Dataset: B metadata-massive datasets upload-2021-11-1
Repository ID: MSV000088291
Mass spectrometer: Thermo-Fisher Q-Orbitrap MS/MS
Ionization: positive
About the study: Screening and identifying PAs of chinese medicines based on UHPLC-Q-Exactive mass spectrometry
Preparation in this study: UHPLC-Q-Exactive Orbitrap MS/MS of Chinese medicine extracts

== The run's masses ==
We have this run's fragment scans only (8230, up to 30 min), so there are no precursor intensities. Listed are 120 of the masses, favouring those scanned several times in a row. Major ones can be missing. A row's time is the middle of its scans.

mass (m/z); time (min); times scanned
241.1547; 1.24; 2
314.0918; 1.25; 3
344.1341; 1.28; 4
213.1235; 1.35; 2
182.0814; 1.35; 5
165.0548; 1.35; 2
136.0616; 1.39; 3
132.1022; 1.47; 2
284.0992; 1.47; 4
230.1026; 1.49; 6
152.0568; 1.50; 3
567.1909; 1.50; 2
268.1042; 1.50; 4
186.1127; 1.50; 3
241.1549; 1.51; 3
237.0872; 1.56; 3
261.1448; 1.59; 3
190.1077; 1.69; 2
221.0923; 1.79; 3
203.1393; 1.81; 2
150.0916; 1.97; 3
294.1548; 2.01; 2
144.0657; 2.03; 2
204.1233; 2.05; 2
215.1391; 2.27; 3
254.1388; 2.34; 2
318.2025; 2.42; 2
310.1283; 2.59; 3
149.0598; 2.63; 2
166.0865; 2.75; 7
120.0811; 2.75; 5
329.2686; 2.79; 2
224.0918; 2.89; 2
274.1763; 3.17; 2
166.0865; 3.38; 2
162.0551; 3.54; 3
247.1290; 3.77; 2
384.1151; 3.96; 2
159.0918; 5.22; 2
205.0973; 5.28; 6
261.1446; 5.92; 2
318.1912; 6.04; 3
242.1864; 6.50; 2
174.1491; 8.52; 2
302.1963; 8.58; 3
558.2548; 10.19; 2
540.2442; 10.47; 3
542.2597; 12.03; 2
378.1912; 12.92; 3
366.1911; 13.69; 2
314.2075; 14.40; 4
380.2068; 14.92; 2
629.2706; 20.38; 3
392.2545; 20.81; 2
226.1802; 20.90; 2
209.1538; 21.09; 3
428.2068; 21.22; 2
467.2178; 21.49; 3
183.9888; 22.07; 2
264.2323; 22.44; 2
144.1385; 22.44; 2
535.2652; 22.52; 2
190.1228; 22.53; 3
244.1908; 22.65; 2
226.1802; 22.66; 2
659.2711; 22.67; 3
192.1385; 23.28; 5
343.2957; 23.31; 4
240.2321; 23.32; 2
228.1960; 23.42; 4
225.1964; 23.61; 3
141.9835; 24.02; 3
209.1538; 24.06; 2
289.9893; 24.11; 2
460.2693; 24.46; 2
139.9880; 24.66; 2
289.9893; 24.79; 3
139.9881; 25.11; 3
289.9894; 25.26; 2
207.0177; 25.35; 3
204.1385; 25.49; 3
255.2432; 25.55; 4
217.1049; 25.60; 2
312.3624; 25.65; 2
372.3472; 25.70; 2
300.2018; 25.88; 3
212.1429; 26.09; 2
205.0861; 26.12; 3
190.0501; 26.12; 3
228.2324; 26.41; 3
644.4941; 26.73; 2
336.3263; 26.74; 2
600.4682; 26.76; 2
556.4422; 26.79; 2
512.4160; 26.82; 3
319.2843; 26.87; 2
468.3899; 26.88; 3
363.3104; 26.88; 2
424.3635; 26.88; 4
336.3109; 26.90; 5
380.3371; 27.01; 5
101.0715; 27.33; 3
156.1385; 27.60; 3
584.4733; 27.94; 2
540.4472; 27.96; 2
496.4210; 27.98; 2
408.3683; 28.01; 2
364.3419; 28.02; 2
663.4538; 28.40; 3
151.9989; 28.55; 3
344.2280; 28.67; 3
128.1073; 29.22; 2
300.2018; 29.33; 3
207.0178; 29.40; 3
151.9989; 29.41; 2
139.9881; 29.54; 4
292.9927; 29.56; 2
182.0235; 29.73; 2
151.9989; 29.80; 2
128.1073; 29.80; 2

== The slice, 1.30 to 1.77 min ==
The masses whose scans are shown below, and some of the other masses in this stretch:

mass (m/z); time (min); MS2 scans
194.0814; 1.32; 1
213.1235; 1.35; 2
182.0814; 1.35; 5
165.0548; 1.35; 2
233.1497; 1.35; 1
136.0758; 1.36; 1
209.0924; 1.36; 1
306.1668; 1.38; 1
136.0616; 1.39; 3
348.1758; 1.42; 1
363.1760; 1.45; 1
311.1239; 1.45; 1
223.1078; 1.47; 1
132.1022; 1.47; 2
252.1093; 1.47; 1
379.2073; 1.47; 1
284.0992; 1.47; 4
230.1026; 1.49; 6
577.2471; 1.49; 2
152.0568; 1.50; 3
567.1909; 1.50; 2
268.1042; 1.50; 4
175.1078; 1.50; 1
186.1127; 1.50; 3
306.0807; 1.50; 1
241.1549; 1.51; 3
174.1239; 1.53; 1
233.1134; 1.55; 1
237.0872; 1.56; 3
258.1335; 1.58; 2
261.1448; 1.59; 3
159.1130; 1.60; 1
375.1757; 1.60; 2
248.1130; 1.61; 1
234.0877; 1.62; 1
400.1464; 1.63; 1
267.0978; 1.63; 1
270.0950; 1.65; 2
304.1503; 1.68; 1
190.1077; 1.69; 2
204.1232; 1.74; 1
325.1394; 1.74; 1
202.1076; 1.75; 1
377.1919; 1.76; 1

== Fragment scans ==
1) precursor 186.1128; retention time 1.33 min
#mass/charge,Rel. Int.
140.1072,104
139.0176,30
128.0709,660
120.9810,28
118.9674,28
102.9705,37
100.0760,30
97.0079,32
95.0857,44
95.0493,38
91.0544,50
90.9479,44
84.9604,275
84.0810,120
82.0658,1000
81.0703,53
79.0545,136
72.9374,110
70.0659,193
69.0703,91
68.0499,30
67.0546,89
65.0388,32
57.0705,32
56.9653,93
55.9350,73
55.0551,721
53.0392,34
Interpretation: Likely formula C9H15NO3 ([M+H]+, ion C9H16NO3+).
Peak formulas, by exact mass:
  55.0551 = C4H7+ loss of C5H9NO3
  67.0546 = C5H7+ loss of C4H9NO3
  69.0703 = C5H9+ loss of C4H7NO3
  70.0659 = C4H8N+ loss of C5H8O3
  79.0545 = C6H7+ loss of C3H9NO3
  81.0703 = C6H9+ loss of C3H7NO3
  82.0658 = C5H8N+ loss of C4H8O3
  84.0810 = C5H10N+ loss of C4H6O3
  91.0544 = C7H7+
  95.0857 = C7H11+ loss of C2H5NO3
  128.0709 = C6H10NO2+ loss of C3H6O
  140.1072 = C8H14NO+ loss of CH2O2
Possible structures for C9H15NO3 [M+H]+ (probability):
  CC(=O)CC(C)NC1CCOC1=O (in silico): 15%
  CC(=O)CCN1CCCC1C(=O)O (in silico): 3%
  other: 82%

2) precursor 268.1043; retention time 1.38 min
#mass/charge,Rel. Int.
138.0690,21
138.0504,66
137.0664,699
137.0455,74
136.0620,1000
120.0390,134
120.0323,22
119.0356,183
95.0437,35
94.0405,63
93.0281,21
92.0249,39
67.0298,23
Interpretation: Tentatively Adenosine, Nc1ncnc2c1ncn2C1OC(CO)C(O)C1O (C10H13N5O4, [M+H]+).
Peak formulas, by exact mass:
  94.0405 = C4H4N3+ loss of C6H10N2O4
  119.0356 = C5H3N4+ loss of C5H11NO4
  136.0620 = C5H6N5+ loss of C5H8O4
  137.0455 = C5H5N4O+ loss of C5H9NO3
Possible structures for C10H13N5O4 [M+H]+ (probability):
  Adenosine, Nc1ncnc2c1ncn2C1OC(CO)C(O)C1O: 61%
  Nc1ncnc2c1ncn2C(CO)OC(C=O)CO: 9%
  other: 30%

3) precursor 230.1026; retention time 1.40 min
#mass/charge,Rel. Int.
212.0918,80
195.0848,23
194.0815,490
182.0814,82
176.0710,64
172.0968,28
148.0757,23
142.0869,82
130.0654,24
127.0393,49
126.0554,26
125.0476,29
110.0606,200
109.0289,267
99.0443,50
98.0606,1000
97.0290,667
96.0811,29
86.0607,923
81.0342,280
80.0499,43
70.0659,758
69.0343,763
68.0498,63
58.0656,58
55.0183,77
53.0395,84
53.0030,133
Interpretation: Composition C10H16NO5+; not identified further.
Peak formulas, by exact mass:
  53.0030 = C3HO+ loss of C7H15NO4
  53.0395 = C4H5+ loss of C6H11NO5
  55.0183 = C3H3O+ loss of C7H13NO4
  58.0656 = C3H8N+ loss of C7H8O5
  68.0498 = C4H6N+ loss of C6H10O5
  69.0343 = C4H5O+ loss of C6H11NO4
  70.0659 = C4H8N+ loss of C6H8O5
  80.0499 = C5H6N+ loss of C5H10O5
  81.0342 = C5H5O+ loss of C5H11NO4
  86.0607 = C4H8NO+ loss of C6H8O4
  97.0290 = C5H5O2+ loss of C5H11NO3
  98.0606 = C5H8NO+ loss of C5H8O4
  99.0443 = C5H7O2+ loss of C5H9NO3
  109.0289 = C6H5O2+ loss of C4H11NO3
  110.0606 = C6H8NO+ loss of C4H8O4
  127.0393 = C6H7O3+ loss of C4H9NO2
  142.0869 = C7H12NO2+ loss of C3H4O3
  176.0710 = C10H10NO2+ loss of 3 H2O
  182.0814 = C9H12NO3+ loss of CH4O2
  194.0815 = C10H12NO3+ loss of 2 H2O
  212.0918 = C10H14NO4+ loss of H2O
Possible structures for C10H17NO6 [M+H-H2O]+ (probability):
  1-[(2,3,4,5-tetrahydroxyoxan-2-yl)methyl]pyrrolidin-2-one, O=C1CCCN1CC1(O)OCC(O)C(O)C1O: 21%
  O=C1CCCN1CC1(O)OC(CO)C(O)C1O (in silico): 8%
  other: 71%

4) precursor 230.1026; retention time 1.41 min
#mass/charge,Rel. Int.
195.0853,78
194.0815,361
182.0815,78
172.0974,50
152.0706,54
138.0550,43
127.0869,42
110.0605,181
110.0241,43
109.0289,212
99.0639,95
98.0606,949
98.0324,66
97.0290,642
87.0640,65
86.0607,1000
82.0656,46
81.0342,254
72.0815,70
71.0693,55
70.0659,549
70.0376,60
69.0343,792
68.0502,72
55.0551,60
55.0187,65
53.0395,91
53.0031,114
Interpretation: Composition C10H16NO5+; not identified further.
Peak formulas, by exact mass:
  53.0031 = C3HO+ loss of C7H15NO4
  53.0395 = C4H5+ loss of C6H11NO5
  55.0187 = C3H3O+ loss of C7H13NO4
  55.0551 = C4H7+ loss of C6H9NO5
  68.0502 = C4H6N+ loss of C6H10O5
  69.0343 = C4H5O+ loss of C6H11NO4
  70.0659 = C4H8N+ loss of C6H8O5
  72.0815 = C4H10N+ loss of C6H6O5
  81.0342 = C5H5O+ loss of C5H11NO4
  82.0656 = C5H8N+ loss of C5H8O5
  86.0607 = C4H8NO+ loss of C6H8O4
  97.0290 = C5H5O2+ loss of C5H11NO3
  98.0606 = C5H8NO+ loss of C5H8O4
  109.0289 = C6H5O2+ loss of C4H11NO3
  110.0241 = C5H4NO2+ loss of C5H12O3
  110.0605 = C6H8NO+ loss of C4H8O4
  138.0550 = C7H8NO2+ loss of C3H8O3
  152.0706 = C8H10NO2+ loss of C2H6O3
  172.0974 = C8H14NO3+ loss of C2H2O2
  182.0815 = C9H12NO3+ loss of CH4O2
  194.0815 = C10H12NO3+ loss of 2 H2O
Possible structures for C10H17NO6 [M+H-H2O]+ (probability):
  1-[(2,3,4,5-tetrahydroxyoxan-2-yl)methyl]pyrrolidin-2-one, O=C1CCCN1CC1(O)OCC(O)C(O)C1O: 21%
  O=C1CCCN1CC1(O)OC(CO)C(O)C1O (in silico): 8%
  other: 71%

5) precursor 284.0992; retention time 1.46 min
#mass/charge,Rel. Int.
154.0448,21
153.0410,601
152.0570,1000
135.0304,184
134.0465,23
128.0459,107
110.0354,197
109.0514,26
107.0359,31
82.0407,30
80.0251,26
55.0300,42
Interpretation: Likely formula C10H13N5O5 ([M+H]+, ion C10H14N5O5+).
Peak formulas, by exact mass:
  55.0300 = C2H3N2+
  110.0354 = C4H4N3O+ loss of C6H10N2O4
  128.0459 = C4H6N3O2+ loss of C6H8N2O3
  135.0304 = C5H3N4O+ loss of C5H11NO4
  152.0570 = C5H6N5O+ loss of C5H8O4
  153.0410 = C5H5N4O2+ loss of C5H9NO3
Possible structures for C10H13N5O5 [M+H]+ (probability):
  Guanosine, Nc1nc2c(ncn2C2OC(CO)C(O)C2O)c(=O)[nH]1: 42%
  other: 58%

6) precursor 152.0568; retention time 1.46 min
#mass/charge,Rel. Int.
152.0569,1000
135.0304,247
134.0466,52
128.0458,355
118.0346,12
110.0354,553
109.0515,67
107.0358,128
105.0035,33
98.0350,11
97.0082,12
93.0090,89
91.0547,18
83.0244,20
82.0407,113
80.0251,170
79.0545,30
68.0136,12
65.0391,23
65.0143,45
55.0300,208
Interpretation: Composition C5H6N5O+; not identified further.
Peak formulas, by exact mass:
  55.0300 = C2H3N2+ loss of C3H3N3O
  65.0143 = C3HN2+ loss of C2H5N3O
  80.0251 = C3H2N3+ loss of C2H4N2O
  82.0407 = C3H4N3+ loss of C2H2N2O
  93.0090 = C4HN2O+ loss of CH5N3
  107.0358 = C4H3N4+ loss of CH3NO
  109.0515 = C4H5N4+ loss of HNCO
  110.0354 = C4H4N3O+ loss of CH2N2
  134.0466 = C5H4N5+ loss of H2O
  135.0304 = C5H3N4O+ loss of NH3
  152.0569 = C5H6N5O+ precursor

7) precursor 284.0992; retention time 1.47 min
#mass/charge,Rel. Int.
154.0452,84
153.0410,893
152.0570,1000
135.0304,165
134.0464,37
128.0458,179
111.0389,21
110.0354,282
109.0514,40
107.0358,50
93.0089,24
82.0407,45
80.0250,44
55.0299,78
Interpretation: Likely formula C10H13N5O5 ([M+H]+, ion C10H14N5O5+). Class: Purine nucleosides.
Peak formulas, by exact mass:
  55.0299 = C2H3N2+
  80.0250 = C3H2N3+
  82.0407 = C3H4N3+
  107.0358 = C4H3N4+ loss of C6H11NO5
  110.0354 = C4H4N3O+ loss of C6H10N2O4
  128.0458 = C4H6N3O2+ loss of C6H8N2O3
  135.0304 = C5H3N4O+ loss of C5H11NO4
  152.0570 = C5H6N5O+ loss of C5H8O4
  153.0410 = C5H5N4O2+ loss of C5H9NO3
Possible structures for C10H13N5O5 [M+H]+ (probability):
  Guanosine, Nc1nc2c(ncn2C2OC(CO)C(O)C2O)c(=O)[nH]1: 42%
  other: 58%

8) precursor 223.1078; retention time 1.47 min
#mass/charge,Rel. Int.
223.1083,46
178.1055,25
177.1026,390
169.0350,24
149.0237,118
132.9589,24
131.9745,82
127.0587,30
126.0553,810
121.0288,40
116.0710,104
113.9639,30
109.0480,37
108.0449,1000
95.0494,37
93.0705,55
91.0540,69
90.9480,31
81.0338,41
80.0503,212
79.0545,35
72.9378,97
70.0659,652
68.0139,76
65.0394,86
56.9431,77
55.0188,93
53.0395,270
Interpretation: Likely formula C11H14N2O3 ([M+H]+, ion C11H15N2O3+).
Peak formulas, by exact mass:
  53.0395 = C4H5+ loss of C7H10N2O3
  55.0188 = C3H3O+ loss of C8H12N2O2
  65.0394 = C5H5+ loss of C6H10N2O3
  68.0139 = C3H2NO+ loss of C8H13NO2
  70.0659 = C4H8N+ loss of C7H7NO3
  80.0503 = C5H6N+ loss of C6H9NO3
  81.0338 = C5H5O+ loss of C6H10N2O2
  91.0540 = C7H7+ loss of C4H8N2O3
  93.0705 = C7H9+ loss of C4H6N2O3
  108.0449 = C6H6NO+ loss of C5H9NO2
  116.0710 = C5H10NO2+ loss of C6H5NO
  121.0288 = C7H5O2+ loss of C4H10N2O
  126.0553 = C6H8NO2+ loss of C5H7NO
  149.0237 = C8H5O3+ loss of C3H10N2
  177.1026 = C10H13N2O+ loss of CH2O2
  223.1083 = C11H15N2O3+ precursor
Possible structures for C11H14N2O3 [M+H]+ (probability):
  O=C(O)C1CCCN1Cc1ccc(O)cn1 (in silico): 18%
  O=Cc1ccc(CO)n1C(=O)C1CCCN1: 3%
  other: 79%

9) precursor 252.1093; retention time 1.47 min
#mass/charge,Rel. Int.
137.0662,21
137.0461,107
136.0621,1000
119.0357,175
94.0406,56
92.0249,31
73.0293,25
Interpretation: Neutral formula C10H13N5O3 ([M+H]+); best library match Deoxyadenosine, SMILES Nc1ncnc2c1ncn2C1CC(O)C(CO)O1. Could also be cordycepin (Nc1ncnc2c1ncn2C1OC(CO)CC1O).
Peak formulas, by exact mass:
  73.0293 = C3H5O2+ loss of C7H9N5O
  92.0249 = C4H2N3+ loss of C6H12N2O3
  94.0406 = C4H4N3+ loss of C6H10N2O3
  119.0357 = C5H3N4+ loss of C5H11NO3
  136.0621 = C5H6N5+ loss of C5H8O3
  137.0461 = C5H5N4O+ loss of C5H9NO2

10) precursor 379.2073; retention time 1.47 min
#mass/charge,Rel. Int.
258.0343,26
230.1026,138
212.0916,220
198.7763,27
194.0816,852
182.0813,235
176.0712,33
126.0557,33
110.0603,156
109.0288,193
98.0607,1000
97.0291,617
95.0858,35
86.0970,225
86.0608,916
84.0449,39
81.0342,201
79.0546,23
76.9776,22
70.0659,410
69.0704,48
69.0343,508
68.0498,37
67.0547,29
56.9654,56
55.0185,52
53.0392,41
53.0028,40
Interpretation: Low-mass fragments fit 110.0603 C6H8NO+, 109.0288 C6H5O2+, 98.0607 C5H8NO+, 97.0291 C5H5O2+, 86.0970 C5H12N+, 81.0342 C5H5O+. Commonly read as 86.0970 (leucine or isoleucine immonium), though other structures fit. Formula: undetermined. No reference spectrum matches.

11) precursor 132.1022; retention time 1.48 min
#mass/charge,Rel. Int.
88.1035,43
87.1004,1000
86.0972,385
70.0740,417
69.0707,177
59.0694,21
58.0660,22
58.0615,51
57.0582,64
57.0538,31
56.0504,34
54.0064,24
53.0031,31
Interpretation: Composition C6H14NO2+; not identified further. Much of the strong signal is not assigned to this ion.

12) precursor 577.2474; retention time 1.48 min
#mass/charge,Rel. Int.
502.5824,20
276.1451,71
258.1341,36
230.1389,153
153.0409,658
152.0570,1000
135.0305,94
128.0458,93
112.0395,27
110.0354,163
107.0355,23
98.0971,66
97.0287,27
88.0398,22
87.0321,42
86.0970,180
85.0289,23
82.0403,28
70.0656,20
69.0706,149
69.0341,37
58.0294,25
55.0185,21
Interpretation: Low-mass fragments fit 135.0305 C5H3N4O+, 110.0354 C4H4N3O+, 98.0971 C6H12N+, 86.0970 C5H12N+. Commonly read as 86.0970 (leucine or isoleucine immonium), though other structures fit. Formula: undetermined. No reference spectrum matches.

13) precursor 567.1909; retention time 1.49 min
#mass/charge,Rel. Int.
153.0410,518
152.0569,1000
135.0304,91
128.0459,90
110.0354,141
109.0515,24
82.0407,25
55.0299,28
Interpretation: Elutes with scan 5, and together they fit one molecule, C10H13N5O5, as [M+H]+ there and [2M+H]+ here. That would make the ion C20H27N10O10+.
Peak formulas, by exact mass:
  110.0354 = C4H4N3O+
  128.0459 = C4H6N3O2+
  135.0304 = C5H3N4O+
  152.0569 = C5H6N5O+
  153.0410 = C5H5N4O2+

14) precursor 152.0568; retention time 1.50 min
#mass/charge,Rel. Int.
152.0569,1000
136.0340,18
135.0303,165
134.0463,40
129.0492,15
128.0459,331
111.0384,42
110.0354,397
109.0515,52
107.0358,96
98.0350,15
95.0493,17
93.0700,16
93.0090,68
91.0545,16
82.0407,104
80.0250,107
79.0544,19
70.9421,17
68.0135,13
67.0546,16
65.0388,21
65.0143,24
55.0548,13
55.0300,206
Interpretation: Composition C5H6N5O+; not identified further.
Peak formulas, by exact mass:
  55.0300 = C2H3N2+ loss of C3H3N3O
  65.0143 = C3HN2+ loss of C2H5N3O
  80.0250 = C3H2N3+ loss of C2H4N2O
  82.0407 = C3H4N3+ loss of C2H2N2O
  93.0090 = C4HN2O+ loss of CH5N3
  107.0358 = C4H3N4+ loss of CH3NO
  109.0515 = C4H5N4+ loss of HNCO
  110.0354 = C4H4N3O+ loss of CH2N2
  134.0463 = C5H4N5+ loss of H2O
  135.0303 = C5H3N4O+ loss of NH3
  152.0569 = C5H6N5O+ precursor

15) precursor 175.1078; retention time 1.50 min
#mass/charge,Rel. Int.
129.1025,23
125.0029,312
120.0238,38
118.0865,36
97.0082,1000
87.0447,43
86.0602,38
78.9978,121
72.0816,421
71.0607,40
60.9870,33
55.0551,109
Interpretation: Likely formula C7H14N2O3 ([M+H]+, ion C7H15N2O3+). Much of the strong signal is not assigned to this ion.

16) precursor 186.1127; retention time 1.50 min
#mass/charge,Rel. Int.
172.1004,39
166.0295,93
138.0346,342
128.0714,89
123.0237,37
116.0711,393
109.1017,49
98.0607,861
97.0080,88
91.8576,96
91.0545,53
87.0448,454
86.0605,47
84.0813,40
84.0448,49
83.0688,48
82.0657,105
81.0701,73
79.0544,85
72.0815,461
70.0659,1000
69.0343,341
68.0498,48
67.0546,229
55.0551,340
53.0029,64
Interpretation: Composition C9H16NO3+; not identified further.
Peak formulas, by exact mass:
  53.0029 = C3HO+ loss of C6H15NO2
  55.0551 = C4H7+ loss of C5H9NO3
  67.0546 = C5H7+ loss of C4H9NO3
  68.0498 = C4H6N+ loss of C5H10O3
  69.0343 = C4H5O+ loss of C5H11NO2
  70.0659 = C4H8N+ loss of C5H8O3
  72.0815 = C4H10N+ loss of C5H6O3
  79.0544 = C6H7+ loss of C3H9NO3
  81.0701 = C6H9+ loss of C3H7NO3
  82.0657 = C5H8N+ loss of C4H8O3
  84.0448 = C4H6NO+ loss of C5H10O2
  86.0605 = C4H8NO+ loss of C5H8O2
  87.0448 = C4H7O2+ loss of C5H9NO
  91.0545 = C7H7+
  98.0607 = C5H8NO+ loss of C4H8O2
  109.1017 = C8H13+ loss of CH3NO3
  116.0711 = C5H10NO2+ loss of C4H6O
  128.0714 = C6H10NO2+ loss of C3H6O

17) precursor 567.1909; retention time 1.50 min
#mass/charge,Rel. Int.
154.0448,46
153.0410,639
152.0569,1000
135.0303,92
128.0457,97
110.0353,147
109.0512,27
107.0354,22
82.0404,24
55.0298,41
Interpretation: Elutes with scan 5, and together they fit one molecule, C10H13N5O5, as [M+H]+ there and [2M+H]+ here. The ion is then C20H27N10O10+.
Peak formulas, by exact mass:
  55.0298 = C2H3N2+
  110.0353 = C4H4N3O+
  128.0457 = C4H6N3O2+
  135.0303 = C5H3N4O+
  152.0569 = C5H6N5O+
  153.0410 = C5H5N4O2+

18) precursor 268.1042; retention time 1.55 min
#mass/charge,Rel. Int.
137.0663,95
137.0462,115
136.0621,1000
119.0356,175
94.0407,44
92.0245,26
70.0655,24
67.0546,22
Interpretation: [M+H]+ of Adenosine (C10H13N5O4); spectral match. Nc1ncnc2c1ncn2C1OC(CO)C(O)C1O.
Peak formulas, by exact mass:
  92.0245 = C4H2N3+ loss of C6H12N2O4
  94.0407 = C4H4N3+ loss of C6H10N2O4
  119.0356 = C5H3N4+ loss of C5H11NO4
  136.0621 = C5H6N5+ protonated adenine
  137.0462 = C5H5N4O+ loss of C5H9NO3

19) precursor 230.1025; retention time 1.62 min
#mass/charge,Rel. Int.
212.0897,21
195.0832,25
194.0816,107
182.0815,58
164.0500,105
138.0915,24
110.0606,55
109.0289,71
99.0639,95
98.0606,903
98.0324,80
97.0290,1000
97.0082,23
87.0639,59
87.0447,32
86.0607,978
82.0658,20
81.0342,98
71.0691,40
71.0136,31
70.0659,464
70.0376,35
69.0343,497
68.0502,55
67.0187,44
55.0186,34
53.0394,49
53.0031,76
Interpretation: Composition C10H16NO5+; not identified further.
Peak formulas, by exact mass:
  53.0031 = C3HO+ loss of C7H15NO4
  53.0394 = C4H5+ loss of C6H11NO5
  67.0187 = C4H3O+ loss of C6H13NO4
  68.0502 = C4H6N+ loss of C6H10O5
  69.0343 = C4H5O+ loss of C6H11NO4
  70.0659 = C4H8N+ loss of C6H8O5
  81.0342 = C5H5O+ loss of C5H11NO4
  86.0607 = C4H8NO+ loss of C6H8O4
  97.0290 = C5H5O2+ loss of C5H11NO3
  98.0606 = C5H8NO+ loss of C5H8O4
  109.0289 = C6H5O2+ loss of C4H11NO3
  110.0606 = C6H8NO+ loss of C4H8O4
  182.0815 = C9H12NO3+ loss of CH4O2
  194.0816 = C10H12NO3+ loss of 2 H2O
Possible structures for C10H17NO6 [M+H-H2O]+ (probability):
  1-[(2,3,4,5-tetrahydroxyoxan-2-yl)methyl]pyrrolidin-2-one, O=C1CCCN1CC1(O)OCC(O)C(O)C1O: 21%
  O=C1CCCN1CC1(O)OC(CO)C(O)C1O (in silico): 8%
  other: 71%

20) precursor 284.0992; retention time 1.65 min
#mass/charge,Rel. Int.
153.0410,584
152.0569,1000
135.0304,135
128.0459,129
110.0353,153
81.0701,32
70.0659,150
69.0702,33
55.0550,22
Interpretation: Likely formula C10H13N5O5 ([M+H]+, ion C10H14N5O5+).
Peak formulas, by exact mass:
  70.0659 = C4H8N+
  110.0353 = C4H4N3O+ loss of C6H10N2O4
  128.0459 = C4H6N3O2+ loss of C6H8N2O3
  135.0304 = C5H3N4O+ loss of C5H11NO4
  152.0569 = C5H6N5O+ loss of C5H8O4
  153.0410 = C5H5N4O2+ loss of C5H9NO3
Possible structures for C10H13N5O5 [M+H]+ (probability):
  Guanosine, Nc1nc2c(ncn2C2OC(CO)C(O)C2O)c(=O)[nH]1: 42%
  other: 58%

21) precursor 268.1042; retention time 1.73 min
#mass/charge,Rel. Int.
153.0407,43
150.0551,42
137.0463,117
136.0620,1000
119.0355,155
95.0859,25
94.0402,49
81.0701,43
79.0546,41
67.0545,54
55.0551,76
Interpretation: Formula C10H13N5O4, ion [M+H]+. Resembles Adenosine (OC1C(O)C(CO)OC1n1cnc2c(N)ncnc21) but not peak for peak; possibly an isomer.
Peak formulas, by exact mass:
  94.0402 = C4H4N3+ loss of C6H10N2O4
  119.0355 = C5H3N4+ loss of C5H11NO4
  136.0620 = C5H6N5+ loss of C5H8O4
  137.0463 = C5H5N4O+ loss of C5H9NO3

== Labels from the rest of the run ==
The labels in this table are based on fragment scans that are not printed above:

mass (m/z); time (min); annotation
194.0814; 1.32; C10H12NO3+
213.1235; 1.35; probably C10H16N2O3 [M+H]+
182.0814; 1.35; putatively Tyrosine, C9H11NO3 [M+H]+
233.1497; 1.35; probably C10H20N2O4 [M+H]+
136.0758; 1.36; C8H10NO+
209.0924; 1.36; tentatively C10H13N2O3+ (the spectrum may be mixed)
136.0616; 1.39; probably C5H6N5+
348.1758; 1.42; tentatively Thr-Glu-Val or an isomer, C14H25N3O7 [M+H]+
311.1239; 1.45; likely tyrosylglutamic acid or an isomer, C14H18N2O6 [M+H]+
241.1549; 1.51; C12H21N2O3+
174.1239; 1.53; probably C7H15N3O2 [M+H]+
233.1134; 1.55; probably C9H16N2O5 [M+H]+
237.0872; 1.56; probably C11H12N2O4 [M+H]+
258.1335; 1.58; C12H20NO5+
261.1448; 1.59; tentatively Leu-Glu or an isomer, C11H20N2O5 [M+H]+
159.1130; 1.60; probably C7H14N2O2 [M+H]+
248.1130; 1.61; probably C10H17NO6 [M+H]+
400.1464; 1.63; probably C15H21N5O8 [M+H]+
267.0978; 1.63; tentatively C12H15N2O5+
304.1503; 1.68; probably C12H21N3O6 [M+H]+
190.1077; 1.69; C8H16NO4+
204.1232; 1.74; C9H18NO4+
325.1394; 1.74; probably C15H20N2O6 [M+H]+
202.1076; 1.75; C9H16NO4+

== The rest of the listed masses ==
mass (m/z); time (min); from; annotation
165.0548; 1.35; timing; probably [M+H-NH3]+ of the molecule that gives 182.0814 (putatively Tyrosine)
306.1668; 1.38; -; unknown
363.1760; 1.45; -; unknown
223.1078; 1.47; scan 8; probably C11H14N2O3 [M+H]+
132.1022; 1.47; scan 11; probably C6H14NO2+ (the spectrum may be mixed)
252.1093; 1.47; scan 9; putatively Deoxyadenosine or an isomer, C10H13N5O3 [M+H]+
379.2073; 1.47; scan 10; unknown
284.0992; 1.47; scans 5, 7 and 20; probably C10H13N5O5 [M+H]+
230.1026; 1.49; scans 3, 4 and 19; C10H16NO5+
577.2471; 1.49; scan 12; unknown
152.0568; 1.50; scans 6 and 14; C5H6N5O+
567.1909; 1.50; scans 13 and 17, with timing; probably [2M+H]+ of the molecule that gives 284.0992 (C10H13N5O5)
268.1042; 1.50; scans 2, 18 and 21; putatively Adenosine, C10H13N5O4 [M+H]+
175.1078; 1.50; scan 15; probably C7H14N2O3 [M+H]+ (the spectrum may be mixed)
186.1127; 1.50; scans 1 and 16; probably C9H15NO3 [M+H]+
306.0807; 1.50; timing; probably [M+Na]+ of the molecule that gives 284.0992 (C10H13N5O5)
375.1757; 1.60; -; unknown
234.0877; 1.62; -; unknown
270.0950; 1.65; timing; probably [M+Na]+ of the molecule that gives 248.1130 (C10H17NO6)
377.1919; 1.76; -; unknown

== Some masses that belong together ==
- At 1.35 min, 2 masses probably come from one molecule, putatively Tyrosine (C9H11NO3): 182.0814 [M+H]+ and 165.0548 [M+H-NH3]+.
- At 1.47 min, 3 masses probably come from one molecule, C10H13N5O5: 284.0992 [M+H]+, 306.0807 [M+Na]+ and 567.1909 [2M+H]+.
- At 1.61 min, 2 masses probably come from one molecule, C10H17NO6: 248.1130 [M+H]+ and 270.0950 [M+Na]+.